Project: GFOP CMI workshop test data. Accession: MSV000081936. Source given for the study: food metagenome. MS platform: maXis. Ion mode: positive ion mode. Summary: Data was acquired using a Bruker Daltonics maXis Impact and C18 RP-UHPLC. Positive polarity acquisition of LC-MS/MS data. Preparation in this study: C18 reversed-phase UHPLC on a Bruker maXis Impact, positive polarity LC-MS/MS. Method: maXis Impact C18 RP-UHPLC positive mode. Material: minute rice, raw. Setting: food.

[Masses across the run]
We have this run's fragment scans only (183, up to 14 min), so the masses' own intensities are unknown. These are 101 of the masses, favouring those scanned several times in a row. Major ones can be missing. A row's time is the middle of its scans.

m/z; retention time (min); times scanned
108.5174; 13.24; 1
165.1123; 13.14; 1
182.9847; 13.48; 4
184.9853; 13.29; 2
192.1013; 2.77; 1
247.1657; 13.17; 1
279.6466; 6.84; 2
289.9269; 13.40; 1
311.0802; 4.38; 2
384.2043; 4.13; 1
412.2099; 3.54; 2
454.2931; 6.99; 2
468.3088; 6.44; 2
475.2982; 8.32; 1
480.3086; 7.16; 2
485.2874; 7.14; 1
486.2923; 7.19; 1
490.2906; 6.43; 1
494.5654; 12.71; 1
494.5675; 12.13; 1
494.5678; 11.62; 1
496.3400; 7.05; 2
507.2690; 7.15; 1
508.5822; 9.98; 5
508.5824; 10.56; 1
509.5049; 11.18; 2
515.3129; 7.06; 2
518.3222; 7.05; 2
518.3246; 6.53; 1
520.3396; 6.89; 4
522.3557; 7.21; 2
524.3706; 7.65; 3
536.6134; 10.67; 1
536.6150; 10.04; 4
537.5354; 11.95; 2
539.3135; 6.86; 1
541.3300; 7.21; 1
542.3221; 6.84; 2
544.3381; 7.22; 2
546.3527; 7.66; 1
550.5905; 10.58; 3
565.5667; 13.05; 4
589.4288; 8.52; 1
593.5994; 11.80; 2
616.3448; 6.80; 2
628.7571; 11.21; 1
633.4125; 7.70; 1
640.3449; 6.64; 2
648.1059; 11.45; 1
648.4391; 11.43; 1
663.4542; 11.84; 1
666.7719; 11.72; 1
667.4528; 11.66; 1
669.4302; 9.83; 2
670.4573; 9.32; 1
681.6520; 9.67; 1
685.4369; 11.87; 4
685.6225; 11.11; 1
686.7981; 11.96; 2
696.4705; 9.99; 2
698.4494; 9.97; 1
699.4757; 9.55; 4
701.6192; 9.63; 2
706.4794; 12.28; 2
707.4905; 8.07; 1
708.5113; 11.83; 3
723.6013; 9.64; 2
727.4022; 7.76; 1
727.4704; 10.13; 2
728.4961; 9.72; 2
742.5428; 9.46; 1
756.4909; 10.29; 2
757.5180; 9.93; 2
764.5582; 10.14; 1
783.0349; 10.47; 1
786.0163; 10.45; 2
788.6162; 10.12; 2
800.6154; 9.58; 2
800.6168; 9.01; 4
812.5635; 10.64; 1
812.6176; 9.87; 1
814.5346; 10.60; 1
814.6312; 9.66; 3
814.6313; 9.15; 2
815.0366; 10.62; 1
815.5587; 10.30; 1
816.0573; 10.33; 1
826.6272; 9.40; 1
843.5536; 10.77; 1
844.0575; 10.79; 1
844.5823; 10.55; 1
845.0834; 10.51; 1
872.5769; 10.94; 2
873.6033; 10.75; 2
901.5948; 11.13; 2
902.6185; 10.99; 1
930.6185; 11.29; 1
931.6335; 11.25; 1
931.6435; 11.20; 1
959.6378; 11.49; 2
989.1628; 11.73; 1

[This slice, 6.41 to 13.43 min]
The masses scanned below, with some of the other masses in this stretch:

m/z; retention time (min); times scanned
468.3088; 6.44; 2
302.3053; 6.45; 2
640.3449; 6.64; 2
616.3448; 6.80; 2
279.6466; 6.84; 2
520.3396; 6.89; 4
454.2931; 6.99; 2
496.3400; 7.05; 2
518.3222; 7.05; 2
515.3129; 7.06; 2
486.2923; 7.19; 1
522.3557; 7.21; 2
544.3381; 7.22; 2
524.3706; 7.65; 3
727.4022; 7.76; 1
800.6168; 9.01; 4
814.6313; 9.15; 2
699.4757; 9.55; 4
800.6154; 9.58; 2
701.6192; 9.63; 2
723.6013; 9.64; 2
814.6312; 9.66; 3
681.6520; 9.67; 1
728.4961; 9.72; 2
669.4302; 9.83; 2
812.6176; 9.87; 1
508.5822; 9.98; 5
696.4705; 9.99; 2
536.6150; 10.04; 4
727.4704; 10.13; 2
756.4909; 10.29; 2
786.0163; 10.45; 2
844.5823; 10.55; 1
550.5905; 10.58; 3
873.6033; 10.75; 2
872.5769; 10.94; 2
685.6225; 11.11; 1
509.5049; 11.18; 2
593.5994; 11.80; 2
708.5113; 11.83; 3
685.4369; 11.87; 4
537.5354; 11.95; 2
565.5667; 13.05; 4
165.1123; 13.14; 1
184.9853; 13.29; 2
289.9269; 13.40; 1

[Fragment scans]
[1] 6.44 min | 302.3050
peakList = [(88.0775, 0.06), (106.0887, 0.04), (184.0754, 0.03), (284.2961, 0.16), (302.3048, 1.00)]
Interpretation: Ion formula C18H40NO2+; adduct and structure open.

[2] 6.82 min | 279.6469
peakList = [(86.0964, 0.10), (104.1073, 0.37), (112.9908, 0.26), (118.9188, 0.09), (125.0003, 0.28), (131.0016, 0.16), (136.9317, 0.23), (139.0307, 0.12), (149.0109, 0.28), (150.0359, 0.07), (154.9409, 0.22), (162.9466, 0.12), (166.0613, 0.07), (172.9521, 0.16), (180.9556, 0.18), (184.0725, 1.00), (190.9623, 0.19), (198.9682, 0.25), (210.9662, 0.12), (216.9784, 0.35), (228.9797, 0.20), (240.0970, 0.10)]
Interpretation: Formula: undetermined. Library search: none.

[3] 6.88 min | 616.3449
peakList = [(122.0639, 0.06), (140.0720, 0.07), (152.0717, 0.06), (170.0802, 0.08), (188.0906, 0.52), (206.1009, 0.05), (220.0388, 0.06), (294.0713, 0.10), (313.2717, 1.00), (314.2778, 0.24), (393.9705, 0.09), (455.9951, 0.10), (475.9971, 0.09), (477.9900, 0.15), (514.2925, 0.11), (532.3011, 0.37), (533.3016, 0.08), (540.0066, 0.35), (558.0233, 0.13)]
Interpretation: Best ion formula, uncertain: C27H55NO12P+. This scan alone may not settle the call.

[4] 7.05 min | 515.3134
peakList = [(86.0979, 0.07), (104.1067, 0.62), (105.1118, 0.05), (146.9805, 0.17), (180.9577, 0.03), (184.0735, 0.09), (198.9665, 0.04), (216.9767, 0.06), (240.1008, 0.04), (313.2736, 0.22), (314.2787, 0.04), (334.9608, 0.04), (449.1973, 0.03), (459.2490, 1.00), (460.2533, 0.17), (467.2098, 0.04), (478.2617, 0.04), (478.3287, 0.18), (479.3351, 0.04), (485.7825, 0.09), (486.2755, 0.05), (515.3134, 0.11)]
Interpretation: Neutral losses: C4H8 to 459.2490. Low-mass fragments fit 104.1067 C5H14NO+. Formula: undetermined. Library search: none.

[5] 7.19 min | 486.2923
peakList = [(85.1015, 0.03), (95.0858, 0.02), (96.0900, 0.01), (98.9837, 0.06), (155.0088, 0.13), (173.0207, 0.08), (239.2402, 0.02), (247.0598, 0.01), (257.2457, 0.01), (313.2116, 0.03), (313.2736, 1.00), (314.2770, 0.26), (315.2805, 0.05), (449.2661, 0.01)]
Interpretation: Tentatively the lipid LPG 16:0 (C22H45O9P, [M+H]+). What was isolated is the M+1 isotope of that ion. Confidence 0.55.

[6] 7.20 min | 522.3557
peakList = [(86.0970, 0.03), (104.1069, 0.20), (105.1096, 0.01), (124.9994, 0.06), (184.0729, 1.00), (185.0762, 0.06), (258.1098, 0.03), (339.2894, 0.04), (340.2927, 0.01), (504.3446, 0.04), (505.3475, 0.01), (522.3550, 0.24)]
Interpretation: [M+H]+ of LPC 18:1, C26H52NO7P (rule-based lipid annotation).
Peak assignments: 104.1069 C5H14NO+; 124.9994 C2H6O4P+; 184.0729 C5H15NO4P+; 339.2894 C21H39O3+ (loss of C5H14NO4P); 504.3446 C26H51NO6P+ (loss of H2O); 522.3550 C26H53NO7P+ (precursor)

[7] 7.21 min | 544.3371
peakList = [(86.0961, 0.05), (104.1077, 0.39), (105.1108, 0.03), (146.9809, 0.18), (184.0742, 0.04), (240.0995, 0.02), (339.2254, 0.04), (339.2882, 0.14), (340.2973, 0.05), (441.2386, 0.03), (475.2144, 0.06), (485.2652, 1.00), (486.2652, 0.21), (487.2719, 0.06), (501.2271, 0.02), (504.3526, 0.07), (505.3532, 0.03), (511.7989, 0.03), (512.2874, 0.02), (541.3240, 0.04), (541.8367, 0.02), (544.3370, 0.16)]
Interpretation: Elutes with scan 6, and the two masses fit one molecule, C26H52NO7P, as [M+H]+ there and [M+Na]+ here. That would make the ion C26H52NNaO7P+.

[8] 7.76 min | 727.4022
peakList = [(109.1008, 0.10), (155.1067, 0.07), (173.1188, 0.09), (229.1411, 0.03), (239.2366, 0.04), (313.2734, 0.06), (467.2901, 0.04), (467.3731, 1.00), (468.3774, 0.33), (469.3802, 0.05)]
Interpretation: Probably PI 25:1;O, C34H63O14P, as [M+H]+. Confidence 0.81.
Peak assignments: 109.1008 C8H13+; 155.1067 C9H15O2+; 239.2366 C16H31O+; 313.2734 C19H37O3+; 467.3731 C28H51O5+

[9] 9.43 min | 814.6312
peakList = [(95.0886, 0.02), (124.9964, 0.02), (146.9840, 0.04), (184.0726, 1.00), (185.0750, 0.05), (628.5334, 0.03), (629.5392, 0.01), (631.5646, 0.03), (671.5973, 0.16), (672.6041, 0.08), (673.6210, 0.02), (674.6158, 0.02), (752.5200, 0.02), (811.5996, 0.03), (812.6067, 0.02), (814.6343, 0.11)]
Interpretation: Likely formula C46H88NO8P ([M+H]+, ion C46H89NO8P+). Confidence 0.85. Likely class: Glycerophospholipids.
Peak assignments: 184.0726 C5H15NO4P+; 671.5973 C44H79O4+; 672.6041 C40H83NO4P+ (loss of C6H6O4); 814.6343 C46H89NO8P+ (precursor)

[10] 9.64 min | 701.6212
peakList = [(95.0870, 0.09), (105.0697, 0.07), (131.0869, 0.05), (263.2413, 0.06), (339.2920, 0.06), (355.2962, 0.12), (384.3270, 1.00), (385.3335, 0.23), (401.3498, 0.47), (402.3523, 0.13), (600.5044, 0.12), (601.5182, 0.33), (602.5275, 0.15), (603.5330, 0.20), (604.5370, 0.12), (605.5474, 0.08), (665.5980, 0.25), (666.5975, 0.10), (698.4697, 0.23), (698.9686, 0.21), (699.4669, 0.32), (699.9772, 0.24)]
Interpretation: Best ion formula, uncertain: C44H81N2O4+.

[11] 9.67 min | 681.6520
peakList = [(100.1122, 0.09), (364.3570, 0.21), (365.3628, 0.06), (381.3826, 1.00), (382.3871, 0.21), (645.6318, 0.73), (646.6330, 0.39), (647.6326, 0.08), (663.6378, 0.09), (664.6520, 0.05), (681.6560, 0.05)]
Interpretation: Tentatively CCCCCCC(O)CCCCCCCCCCC(=O)NCCCCCCNC(=O)CCCCCCCCCCC(O)CCCCCC or a related isomer (C42H84N2O4, [M+H]+).

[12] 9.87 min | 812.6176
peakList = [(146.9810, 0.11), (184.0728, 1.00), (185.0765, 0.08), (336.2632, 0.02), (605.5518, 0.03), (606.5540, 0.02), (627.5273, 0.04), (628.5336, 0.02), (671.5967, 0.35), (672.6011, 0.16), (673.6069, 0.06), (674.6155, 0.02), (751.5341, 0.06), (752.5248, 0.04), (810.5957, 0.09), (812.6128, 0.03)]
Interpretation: Ion formula C46H87NO8P+; adduct and structure open. Confidence 0.92.
Peak assignments: 184.0728 C5H15NO4P+; 671.5967 C44H79O4+ (loss of C2H8NO4P); 812.6128 C46H87NO8P+ (precursor)

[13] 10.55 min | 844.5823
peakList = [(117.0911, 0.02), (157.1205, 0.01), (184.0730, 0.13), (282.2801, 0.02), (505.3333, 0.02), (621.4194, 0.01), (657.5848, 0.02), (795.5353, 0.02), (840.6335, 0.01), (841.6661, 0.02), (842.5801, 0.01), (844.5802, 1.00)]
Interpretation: Best ion formula, uncertain: C47H84NNaO8P+. Confidence 0.56.
Peak assignments: 117.0911 C6H13O2+; 657.5848 C46H75NO+•; 844.5802 C47H84NNaO8P+ (precursor)

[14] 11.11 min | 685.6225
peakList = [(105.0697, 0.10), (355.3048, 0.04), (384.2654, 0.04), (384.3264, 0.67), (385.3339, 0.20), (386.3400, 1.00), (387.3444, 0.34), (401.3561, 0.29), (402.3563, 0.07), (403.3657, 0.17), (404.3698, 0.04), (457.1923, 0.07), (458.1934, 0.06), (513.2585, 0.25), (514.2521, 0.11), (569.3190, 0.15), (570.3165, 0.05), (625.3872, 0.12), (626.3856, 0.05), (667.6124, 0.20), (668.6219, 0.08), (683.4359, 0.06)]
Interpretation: Neutral losses: H2O to 667.6124. Low-mass fragments fit 105.0697 C8H9+. Formula: undetermined. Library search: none.

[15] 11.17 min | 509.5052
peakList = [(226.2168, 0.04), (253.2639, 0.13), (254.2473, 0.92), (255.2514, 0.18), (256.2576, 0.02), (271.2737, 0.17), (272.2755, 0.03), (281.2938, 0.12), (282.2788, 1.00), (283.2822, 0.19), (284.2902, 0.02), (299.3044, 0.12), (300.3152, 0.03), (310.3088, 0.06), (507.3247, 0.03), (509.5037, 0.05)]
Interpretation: Tentatively N-[2-(tetradecanoylamino)ethyl]hexadecanamide, CCCCCCCCCCCCCCCC(=O)NCCNC(=O)CCCCCCCCCCCCC or a related isomer (C32H64N2O2, [M+H]+). Confidence 0.50.
Peak assignments: 253.2639 C16H33N2+; 254.2473 C16H32NO+; 271.2737 C16H35N2O+; 281.2938 C18H37N2+; 282.2788 C18H36NO+; 299.3044 C18H39N2O+; 509.5037 C32H65N2O2+ (precursor)

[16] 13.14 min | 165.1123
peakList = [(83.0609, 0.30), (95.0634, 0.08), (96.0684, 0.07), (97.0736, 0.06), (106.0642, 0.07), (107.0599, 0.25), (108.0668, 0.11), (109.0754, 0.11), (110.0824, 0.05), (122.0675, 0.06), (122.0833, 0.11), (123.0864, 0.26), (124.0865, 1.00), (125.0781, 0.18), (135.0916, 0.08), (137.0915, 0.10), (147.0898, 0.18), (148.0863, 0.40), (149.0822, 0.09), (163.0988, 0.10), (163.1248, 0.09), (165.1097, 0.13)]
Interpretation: Neutral losses: NH3 to 148.0863. Low-mass fragments fit 149.0822 C7H9N4+, 148.0863 C8H10N3+, 135.0916 C8H11N2+, 124.0865 C6H10N3+, 109.0754 C6H9N2+, 107.0599 C6H7N2+. Formula: undetermined. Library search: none.

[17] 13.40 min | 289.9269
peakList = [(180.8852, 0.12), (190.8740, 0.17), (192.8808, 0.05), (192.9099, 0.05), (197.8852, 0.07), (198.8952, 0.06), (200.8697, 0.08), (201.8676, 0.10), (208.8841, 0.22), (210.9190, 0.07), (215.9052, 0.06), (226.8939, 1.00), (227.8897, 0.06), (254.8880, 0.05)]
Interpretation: Likely inorganic or metal-containing ion. Confidence 0.80.

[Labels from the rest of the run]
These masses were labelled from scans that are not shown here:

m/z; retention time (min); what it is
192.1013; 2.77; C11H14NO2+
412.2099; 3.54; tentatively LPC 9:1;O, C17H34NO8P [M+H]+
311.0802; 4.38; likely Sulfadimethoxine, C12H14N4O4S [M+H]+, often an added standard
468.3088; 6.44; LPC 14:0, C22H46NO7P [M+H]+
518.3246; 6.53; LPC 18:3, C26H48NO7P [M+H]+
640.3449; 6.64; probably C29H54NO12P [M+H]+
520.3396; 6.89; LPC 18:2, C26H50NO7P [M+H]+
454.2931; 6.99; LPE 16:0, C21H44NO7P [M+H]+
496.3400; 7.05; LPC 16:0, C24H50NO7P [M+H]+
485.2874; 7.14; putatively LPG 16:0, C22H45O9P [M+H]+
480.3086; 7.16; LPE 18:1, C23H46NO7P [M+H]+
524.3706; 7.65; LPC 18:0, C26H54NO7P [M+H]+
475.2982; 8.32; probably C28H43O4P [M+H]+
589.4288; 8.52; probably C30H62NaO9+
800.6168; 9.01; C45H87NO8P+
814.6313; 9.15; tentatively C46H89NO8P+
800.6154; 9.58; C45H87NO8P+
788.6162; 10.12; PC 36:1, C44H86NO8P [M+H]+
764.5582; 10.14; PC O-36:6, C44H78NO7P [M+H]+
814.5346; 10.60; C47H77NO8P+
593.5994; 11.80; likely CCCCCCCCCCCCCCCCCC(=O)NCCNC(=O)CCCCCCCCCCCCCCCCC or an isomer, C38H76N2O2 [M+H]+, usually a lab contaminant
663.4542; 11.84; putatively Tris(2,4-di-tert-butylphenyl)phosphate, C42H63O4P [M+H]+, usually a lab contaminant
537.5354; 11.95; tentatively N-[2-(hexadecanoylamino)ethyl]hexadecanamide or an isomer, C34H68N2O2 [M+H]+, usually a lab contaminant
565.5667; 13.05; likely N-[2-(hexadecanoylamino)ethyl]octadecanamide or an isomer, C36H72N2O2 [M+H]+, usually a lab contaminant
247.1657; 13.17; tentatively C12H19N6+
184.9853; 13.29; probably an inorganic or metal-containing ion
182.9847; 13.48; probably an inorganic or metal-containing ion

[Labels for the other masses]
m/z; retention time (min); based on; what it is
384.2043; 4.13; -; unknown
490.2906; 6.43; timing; probably [M+Na]+ of the molecule that gives 468.3088 (LPC 14:0)
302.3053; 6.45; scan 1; probably C18H40NO2+
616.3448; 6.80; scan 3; tentatively C27H55NO12P+
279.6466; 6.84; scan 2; unknown
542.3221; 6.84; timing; probably [M+Na]+ of the molecule that gives 520.3396 (LPC 18:2)
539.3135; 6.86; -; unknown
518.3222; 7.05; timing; probably [M+Na]+ of the molecule that gives 496.3400 (LPC 16:0)
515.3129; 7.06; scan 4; unknown
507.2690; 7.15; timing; probably [M+Na]+ of the molecule that gives 485.2874 (putatively LPG 16:0)
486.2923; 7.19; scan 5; perhaps an isotope peak of C22H46O9P+
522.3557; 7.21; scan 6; LPC 18:1, C26H52NO7P [M+H]+
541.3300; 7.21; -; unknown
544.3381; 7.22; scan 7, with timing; probably [M+Na]+ of the molecule that gives 522.3557 (LPC 18:1)
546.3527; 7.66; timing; probably [M+Na]+ of the molecule that gives 524.3706 (LPC 18:0)
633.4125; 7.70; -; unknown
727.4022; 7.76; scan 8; likely PI 25:1;O, C34H63O14P [M+H]+
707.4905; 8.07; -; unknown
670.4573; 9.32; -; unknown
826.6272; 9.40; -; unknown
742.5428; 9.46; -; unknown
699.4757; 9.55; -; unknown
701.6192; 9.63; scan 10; tentatively C44H81N2O4+
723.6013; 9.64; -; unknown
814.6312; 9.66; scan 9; probably C46H88NO8P [M+H]+
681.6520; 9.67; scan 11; tentatively CCCCCCC(O)CCCCCCCCCCC(=O)NCCCCCCNC(=O)CCCCCCCCCCC(O)CCCCCC or an isomer, C42H84N2O4 [M+H]+, usually a lab contaminant
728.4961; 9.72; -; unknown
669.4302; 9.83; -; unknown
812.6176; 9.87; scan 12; C46H87NO8P+
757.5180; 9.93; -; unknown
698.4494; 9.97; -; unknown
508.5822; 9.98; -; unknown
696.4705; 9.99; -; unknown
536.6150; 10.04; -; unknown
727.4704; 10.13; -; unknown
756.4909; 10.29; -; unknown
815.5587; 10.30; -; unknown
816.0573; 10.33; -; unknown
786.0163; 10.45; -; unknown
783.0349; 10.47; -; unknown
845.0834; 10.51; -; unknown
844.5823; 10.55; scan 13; tentatively C47H84NNaO8P+
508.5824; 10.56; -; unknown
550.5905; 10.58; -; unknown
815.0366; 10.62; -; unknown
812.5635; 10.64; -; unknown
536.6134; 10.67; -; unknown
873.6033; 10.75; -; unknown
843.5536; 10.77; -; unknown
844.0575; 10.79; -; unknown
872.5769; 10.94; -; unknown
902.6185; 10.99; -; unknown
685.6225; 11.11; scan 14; unknown
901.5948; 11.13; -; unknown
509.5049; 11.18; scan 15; tentatively N-[2-(tetradecanoylamino)ethyl]hexadecanamide or an isomer, C32H64N2O2 [M+H]+, usually a lab contaminant
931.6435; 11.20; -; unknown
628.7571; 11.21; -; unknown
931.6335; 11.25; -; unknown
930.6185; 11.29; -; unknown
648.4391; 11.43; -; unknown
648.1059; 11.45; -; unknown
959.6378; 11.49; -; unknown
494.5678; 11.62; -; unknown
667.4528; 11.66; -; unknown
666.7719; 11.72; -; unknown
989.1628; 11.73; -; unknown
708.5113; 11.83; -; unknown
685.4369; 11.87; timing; probably [M+Na]+ of the molecule that gives 663.4542 (putatively Tris(2,4-di-tert-butylphenyl)phosphate), usually a lab contaminant
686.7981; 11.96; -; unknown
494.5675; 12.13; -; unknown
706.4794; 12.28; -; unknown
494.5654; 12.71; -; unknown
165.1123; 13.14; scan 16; unknown
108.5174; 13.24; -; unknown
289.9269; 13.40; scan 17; probably an inorganic or metal-containing ion

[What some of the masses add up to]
- At 6.44 min, 2 masses probably come from one molecule, LPC 14:0 (C22H46NO7P): 468.3088 [M+H]+ and 490.2906 [M+Na]+.
- At 6.89 min, 2 masses probably come from one molecule, LPC 18:2 (C26H50NO7P): 520.3396 [M+H]+ and 542.3221 [M+Na]+.
- At 7.05 min, 2 masses probably come from one molecule, LPC 16:0 (C24H50NO7P): 496.3400 [M+H]+ and 518.3222 [M+Na]+.
- At 7.14 min, 2 masses probably come from one molecule, putatively LPG 16:0 (C22H45O9P): 485.2874 [M+H]+ and 507.2690 [M+Na]+.
- At 7.21 min, 2 masses probably come from one molecule, LPC 18:1 (C26H52NO7P): 522.3557 [M+H]+ and 544.3381 [M+Na]+.
- At 7.65 min, 2 masses probably come from one molecule, LPC 18:0 (C26H54NO7P): 524.3706 [M+H]+ and 546.3527 [M+Na]+.
- At 11.84 min, 2 masses probably come from one molecule, putatively Tris(2,4-di-tert-butylphenyl)phosphate (C42H63O4P), usually a lab contaminant: 663.4542 [M+H]+ and 685.4369 [M+Na]+.